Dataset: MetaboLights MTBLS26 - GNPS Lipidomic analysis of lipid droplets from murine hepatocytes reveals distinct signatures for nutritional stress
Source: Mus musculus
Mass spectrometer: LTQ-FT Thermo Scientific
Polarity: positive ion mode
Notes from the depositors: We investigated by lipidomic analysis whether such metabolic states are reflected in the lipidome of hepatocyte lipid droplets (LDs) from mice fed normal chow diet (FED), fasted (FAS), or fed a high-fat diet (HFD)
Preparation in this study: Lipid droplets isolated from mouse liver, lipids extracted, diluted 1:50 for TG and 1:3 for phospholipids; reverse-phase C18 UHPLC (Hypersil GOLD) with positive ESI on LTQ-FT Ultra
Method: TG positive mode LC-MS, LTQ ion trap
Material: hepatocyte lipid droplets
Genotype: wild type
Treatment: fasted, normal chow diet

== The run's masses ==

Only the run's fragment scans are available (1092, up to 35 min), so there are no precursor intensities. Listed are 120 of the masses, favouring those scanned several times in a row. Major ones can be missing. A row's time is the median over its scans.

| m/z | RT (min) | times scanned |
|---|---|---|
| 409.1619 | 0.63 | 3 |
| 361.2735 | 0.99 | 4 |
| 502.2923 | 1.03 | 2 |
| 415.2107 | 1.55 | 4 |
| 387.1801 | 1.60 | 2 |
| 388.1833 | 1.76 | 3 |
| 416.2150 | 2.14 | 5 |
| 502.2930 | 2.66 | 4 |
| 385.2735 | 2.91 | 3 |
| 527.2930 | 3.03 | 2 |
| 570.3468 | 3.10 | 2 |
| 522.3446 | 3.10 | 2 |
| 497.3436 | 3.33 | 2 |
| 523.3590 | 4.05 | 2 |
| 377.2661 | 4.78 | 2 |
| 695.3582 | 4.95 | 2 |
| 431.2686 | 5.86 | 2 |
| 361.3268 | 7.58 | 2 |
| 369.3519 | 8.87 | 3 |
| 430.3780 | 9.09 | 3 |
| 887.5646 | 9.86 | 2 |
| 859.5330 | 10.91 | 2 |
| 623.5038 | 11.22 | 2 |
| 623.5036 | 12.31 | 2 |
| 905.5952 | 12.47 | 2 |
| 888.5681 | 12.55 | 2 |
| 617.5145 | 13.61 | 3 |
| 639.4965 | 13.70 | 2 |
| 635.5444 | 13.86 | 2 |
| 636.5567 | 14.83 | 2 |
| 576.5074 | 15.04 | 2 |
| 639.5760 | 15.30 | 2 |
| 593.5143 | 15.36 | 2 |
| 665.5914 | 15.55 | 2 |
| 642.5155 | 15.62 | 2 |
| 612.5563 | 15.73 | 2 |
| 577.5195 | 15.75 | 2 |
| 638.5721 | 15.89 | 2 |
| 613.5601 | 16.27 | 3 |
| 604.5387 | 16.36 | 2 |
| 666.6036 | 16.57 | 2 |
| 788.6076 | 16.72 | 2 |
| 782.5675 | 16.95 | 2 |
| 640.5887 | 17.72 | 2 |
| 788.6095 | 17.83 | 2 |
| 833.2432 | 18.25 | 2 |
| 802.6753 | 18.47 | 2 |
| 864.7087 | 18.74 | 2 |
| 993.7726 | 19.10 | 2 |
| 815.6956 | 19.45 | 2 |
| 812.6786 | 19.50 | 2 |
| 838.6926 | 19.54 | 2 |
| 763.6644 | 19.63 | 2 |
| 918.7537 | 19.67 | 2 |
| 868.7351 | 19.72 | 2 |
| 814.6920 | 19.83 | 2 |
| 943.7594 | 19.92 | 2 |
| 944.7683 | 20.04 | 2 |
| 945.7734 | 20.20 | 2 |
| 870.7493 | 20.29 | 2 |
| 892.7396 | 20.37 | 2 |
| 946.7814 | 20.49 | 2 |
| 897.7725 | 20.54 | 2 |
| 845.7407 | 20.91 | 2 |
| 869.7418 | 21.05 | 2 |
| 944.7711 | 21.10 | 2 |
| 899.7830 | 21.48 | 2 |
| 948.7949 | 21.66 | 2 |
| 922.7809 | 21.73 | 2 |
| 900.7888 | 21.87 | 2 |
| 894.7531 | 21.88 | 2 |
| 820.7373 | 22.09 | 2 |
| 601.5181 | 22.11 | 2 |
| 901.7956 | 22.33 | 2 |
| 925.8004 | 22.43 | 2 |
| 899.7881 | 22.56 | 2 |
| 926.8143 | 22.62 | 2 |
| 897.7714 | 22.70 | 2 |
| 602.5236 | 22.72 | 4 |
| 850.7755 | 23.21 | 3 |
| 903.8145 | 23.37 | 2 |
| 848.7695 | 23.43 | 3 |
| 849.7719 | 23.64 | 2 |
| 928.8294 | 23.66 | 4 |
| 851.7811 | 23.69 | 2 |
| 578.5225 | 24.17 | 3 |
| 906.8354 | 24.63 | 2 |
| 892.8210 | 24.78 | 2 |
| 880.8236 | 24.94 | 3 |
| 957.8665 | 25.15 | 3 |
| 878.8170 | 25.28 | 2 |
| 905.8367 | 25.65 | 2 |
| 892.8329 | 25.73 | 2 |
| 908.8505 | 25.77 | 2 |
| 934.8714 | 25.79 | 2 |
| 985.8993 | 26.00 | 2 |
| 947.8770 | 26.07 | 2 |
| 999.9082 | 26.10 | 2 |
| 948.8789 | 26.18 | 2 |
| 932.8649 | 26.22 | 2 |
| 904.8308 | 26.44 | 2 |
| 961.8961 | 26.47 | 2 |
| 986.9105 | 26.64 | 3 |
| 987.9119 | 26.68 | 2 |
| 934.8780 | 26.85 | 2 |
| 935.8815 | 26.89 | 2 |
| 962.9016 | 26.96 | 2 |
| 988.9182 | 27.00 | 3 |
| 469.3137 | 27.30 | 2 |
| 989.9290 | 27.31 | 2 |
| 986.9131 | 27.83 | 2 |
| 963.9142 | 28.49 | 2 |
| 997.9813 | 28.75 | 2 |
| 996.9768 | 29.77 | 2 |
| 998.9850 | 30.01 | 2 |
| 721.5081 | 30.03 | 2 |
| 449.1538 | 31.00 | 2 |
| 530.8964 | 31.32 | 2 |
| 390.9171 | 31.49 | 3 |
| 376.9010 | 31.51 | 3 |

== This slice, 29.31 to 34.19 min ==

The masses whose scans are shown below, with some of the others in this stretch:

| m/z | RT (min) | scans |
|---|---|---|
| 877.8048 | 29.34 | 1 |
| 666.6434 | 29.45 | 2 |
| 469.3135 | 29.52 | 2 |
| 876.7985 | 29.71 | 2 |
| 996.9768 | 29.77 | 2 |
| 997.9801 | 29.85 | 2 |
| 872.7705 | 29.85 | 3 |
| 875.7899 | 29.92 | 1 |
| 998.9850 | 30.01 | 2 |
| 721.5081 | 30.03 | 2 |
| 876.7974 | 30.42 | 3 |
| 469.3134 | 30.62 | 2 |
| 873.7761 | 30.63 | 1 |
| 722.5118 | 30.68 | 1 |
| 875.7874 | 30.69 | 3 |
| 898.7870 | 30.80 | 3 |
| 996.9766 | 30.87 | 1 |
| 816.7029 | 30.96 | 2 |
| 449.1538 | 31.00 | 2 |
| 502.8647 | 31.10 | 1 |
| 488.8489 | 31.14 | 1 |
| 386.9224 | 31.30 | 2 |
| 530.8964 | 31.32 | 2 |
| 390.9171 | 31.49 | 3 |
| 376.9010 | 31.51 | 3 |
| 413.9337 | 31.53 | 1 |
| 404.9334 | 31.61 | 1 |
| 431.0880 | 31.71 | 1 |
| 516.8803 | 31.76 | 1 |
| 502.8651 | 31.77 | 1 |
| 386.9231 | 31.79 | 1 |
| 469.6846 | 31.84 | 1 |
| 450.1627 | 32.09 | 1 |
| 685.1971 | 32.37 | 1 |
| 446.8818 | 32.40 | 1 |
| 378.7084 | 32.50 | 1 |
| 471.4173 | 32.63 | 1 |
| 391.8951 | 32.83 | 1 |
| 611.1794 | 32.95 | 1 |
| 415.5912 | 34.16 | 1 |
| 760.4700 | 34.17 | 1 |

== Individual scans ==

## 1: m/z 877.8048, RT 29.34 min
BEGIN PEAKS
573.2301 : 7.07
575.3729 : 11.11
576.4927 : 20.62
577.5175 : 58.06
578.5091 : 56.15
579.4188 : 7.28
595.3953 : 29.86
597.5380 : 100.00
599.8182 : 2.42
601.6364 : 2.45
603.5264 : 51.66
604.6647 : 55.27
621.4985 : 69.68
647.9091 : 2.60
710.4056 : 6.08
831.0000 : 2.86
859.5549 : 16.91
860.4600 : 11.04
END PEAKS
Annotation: Tentative composition C55H106NO6+. What was isolated is the M+1 isotope of that ion. (p = 0.54)

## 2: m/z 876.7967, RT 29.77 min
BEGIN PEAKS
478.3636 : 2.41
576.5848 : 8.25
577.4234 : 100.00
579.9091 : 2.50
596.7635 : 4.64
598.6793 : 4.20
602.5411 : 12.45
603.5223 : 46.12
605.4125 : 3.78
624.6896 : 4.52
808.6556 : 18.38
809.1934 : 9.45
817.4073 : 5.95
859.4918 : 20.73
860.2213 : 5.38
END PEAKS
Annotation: Tentative composition C55H106NO6+. A better scan would help confirm this. Much of the strong signal is not assigned to this ion.

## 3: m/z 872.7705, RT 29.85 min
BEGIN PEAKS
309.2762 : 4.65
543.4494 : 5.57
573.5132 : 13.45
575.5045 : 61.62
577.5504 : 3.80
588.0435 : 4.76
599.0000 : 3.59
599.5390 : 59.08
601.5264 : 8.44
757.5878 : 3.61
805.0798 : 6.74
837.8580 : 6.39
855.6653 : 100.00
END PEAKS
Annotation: The ion is C55H102NO6+. (p = 0.99). Likely class: Glycerolipids.
Peaks: 599.5390 C40H71O3+ | 575.5045 C37H67O4+ | 573.5132 C34H69O6+ | 309.2762 C20H37O2+

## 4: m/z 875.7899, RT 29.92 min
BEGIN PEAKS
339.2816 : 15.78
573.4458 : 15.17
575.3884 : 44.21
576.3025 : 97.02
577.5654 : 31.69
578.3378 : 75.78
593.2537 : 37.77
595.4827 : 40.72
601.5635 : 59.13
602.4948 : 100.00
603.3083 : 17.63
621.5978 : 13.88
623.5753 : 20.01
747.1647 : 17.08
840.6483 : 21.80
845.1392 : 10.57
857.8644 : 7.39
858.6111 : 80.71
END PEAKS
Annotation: Tentative composition C55H104NO6+. What was isolated is the M+1 isotope of that ion.

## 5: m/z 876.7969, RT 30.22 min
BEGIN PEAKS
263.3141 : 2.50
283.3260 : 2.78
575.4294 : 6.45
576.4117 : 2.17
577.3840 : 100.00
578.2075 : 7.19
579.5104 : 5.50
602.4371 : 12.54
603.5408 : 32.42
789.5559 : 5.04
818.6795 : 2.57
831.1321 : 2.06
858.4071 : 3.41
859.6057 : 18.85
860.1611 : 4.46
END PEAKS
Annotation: Tentative composition C55H106NO6+. Much of the strong signal is not assigned to this ion.

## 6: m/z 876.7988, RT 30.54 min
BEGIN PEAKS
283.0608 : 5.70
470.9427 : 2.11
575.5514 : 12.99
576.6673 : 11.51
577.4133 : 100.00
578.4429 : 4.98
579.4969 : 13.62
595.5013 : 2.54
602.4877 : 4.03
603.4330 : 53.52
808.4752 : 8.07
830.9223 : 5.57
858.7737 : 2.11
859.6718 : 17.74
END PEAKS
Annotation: Tentative composition C55H106NO6+. A better scan would help confirm this. Much of the strong signal is not assigned to this ion.

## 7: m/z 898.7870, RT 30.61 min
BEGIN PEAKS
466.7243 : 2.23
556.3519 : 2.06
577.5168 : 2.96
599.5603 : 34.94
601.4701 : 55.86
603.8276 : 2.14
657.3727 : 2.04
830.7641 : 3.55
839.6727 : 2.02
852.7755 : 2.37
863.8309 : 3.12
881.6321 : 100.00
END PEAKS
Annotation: Tentative composition C57H104NO6+. Much of the strong signal is not assigned to this ion.

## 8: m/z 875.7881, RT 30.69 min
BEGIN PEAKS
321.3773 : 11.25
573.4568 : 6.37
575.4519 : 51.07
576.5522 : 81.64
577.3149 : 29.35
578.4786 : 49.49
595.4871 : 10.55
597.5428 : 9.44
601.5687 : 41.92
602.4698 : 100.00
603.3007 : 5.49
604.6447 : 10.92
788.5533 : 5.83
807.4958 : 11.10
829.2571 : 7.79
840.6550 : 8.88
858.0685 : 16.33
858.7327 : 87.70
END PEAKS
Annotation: Tentative composition C55H104NO6+. What was isolated is the M+1 isotope of that ion.

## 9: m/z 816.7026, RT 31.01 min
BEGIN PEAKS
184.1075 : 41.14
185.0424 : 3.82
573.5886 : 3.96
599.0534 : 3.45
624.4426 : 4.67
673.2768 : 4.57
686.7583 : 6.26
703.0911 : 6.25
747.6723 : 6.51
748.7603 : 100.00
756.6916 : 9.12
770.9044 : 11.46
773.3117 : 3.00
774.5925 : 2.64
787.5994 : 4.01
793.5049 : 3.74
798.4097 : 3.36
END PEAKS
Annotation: Tentative composition C47H96N2O6P+. What was isolated is the M+1 isotope of that ion.

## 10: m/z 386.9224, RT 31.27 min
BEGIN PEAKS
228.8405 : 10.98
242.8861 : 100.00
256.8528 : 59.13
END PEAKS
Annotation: Likely inorganic or metal-containing ion. A better scan would help confirm this. (p = 0.78)

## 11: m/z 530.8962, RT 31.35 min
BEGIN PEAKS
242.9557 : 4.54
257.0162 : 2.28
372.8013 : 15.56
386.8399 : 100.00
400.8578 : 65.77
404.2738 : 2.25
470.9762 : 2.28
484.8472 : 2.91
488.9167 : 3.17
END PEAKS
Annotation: Likely inorganic or metal-containing ion. (p = 0.65)

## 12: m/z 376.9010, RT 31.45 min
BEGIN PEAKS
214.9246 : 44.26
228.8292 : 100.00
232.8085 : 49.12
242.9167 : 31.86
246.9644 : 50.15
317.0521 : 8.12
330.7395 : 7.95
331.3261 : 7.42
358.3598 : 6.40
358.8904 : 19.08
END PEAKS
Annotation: Likely inorganic or metal-containing ion. (p = 0.65)

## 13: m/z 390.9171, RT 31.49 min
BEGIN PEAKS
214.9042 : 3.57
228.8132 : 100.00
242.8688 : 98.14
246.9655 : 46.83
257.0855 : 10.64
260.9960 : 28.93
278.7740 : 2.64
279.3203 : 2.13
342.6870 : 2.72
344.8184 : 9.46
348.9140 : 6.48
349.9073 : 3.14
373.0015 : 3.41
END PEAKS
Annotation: Likely inorganic or metal-containing ion. (p = 0.65)

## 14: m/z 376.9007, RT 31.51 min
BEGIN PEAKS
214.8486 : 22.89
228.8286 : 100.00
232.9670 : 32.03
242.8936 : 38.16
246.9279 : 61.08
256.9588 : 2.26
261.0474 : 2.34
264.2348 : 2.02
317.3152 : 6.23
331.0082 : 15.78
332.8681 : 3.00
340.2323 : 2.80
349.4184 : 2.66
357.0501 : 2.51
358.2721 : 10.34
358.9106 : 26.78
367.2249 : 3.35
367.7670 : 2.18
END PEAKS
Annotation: Likely inorganic or metal-containing ion. (p = 0.65)

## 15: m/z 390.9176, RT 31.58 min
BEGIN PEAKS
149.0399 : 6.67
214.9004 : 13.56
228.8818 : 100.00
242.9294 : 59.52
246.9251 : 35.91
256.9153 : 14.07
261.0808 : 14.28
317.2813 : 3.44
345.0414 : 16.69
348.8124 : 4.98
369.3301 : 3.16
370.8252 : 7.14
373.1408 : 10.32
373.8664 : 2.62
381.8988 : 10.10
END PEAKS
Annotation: Likely inorganic or metal-containing ion. (p = 0.65)

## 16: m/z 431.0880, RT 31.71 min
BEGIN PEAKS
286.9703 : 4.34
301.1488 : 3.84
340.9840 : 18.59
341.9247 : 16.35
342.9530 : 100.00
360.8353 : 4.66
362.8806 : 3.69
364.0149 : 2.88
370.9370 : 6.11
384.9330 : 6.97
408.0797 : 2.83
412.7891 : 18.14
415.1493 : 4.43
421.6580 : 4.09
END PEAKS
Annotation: Likely inorganic or metal-containing ion. (p = 0.65)

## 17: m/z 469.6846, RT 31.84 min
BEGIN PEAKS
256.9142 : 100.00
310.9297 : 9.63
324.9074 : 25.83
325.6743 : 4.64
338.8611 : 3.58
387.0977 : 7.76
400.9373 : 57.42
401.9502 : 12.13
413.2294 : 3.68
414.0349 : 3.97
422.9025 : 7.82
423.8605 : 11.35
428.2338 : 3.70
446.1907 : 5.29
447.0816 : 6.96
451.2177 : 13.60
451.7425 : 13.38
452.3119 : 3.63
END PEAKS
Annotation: Likely inorganic or metal-containing ion. (p = 0.65)

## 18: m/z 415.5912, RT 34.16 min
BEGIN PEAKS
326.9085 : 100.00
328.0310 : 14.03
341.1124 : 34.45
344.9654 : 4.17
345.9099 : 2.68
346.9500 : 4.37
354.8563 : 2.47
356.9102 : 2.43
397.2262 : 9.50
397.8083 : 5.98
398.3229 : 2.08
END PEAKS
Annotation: Likely inorganic or metal-containing ion. (p = 0.65)

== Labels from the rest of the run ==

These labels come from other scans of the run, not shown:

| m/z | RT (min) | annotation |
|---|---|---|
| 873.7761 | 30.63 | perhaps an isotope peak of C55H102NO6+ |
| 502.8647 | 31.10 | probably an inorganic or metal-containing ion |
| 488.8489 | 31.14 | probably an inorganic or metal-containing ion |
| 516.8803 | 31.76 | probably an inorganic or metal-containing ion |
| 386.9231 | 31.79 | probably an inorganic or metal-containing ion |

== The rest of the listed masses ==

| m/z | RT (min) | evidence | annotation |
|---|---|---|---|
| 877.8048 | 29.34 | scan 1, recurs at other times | perhaps an isotope peak of C55H106NO6+ (perhaps background, or a peak's tail) |
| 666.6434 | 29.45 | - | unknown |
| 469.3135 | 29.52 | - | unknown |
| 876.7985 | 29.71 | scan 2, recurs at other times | tentatively C55H106NO6+ (the spectrum may be mixed) (perhaps background, or a peak's tail) |
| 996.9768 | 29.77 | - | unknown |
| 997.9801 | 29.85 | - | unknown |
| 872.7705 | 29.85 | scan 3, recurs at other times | C55H102NO6+ (perhaps background, or a peak's tail) |
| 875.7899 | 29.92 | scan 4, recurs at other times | perhaps an isotope peak of C55H104NO6+ (perhaps background, or a peak's tail) |
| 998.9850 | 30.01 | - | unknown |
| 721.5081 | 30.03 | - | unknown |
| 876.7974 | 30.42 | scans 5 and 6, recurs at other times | tentatively C55H106NO6+ (the spectrum may be mixed) (perhaps background, or a peak's tail) |
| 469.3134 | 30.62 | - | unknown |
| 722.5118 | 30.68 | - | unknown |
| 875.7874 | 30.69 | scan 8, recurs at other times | perhaps an isotope peak of C55H104NO6+ (perhaps background, or a peak's tail) |
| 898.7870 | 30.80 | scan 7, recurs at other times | tentatively C57H104NO6+ (the spectrum may be mixed) (perhaps background, or a peak's tail) |
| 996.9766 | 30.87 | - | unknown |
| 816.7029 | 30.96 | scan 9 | perhaps an isotope peak of C47H96N2O6P+ |
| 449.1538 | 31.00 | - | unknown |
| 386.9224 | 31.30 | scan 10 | probably an inorganic or metal-containing ion |
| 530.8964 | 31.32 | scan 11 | probably an inorganic or metal-containing ion |
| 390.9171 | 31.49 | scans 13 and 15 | probably an inorganic or metal-containing ion |
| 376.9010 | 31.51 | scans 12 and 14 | probably an inorganic or metal-containing ion |
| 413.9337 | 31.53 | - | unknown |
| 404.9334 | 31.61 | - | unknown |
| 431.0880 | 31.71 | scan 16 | probably an inorganic or metal-containing ion |
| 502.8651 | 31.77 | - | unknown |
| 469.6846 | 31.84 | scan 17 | probably an inorganic or metal-containing ion |
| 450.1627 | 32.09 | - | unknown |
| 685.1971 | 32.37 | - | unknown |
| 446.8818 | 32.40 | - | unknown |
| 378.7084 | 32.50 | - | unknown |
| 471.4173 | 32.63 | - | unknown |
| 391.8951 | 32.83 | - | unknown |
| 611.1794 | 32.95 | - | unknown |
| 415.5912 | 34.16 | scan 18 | probably an inorganic or metal-containing ion |
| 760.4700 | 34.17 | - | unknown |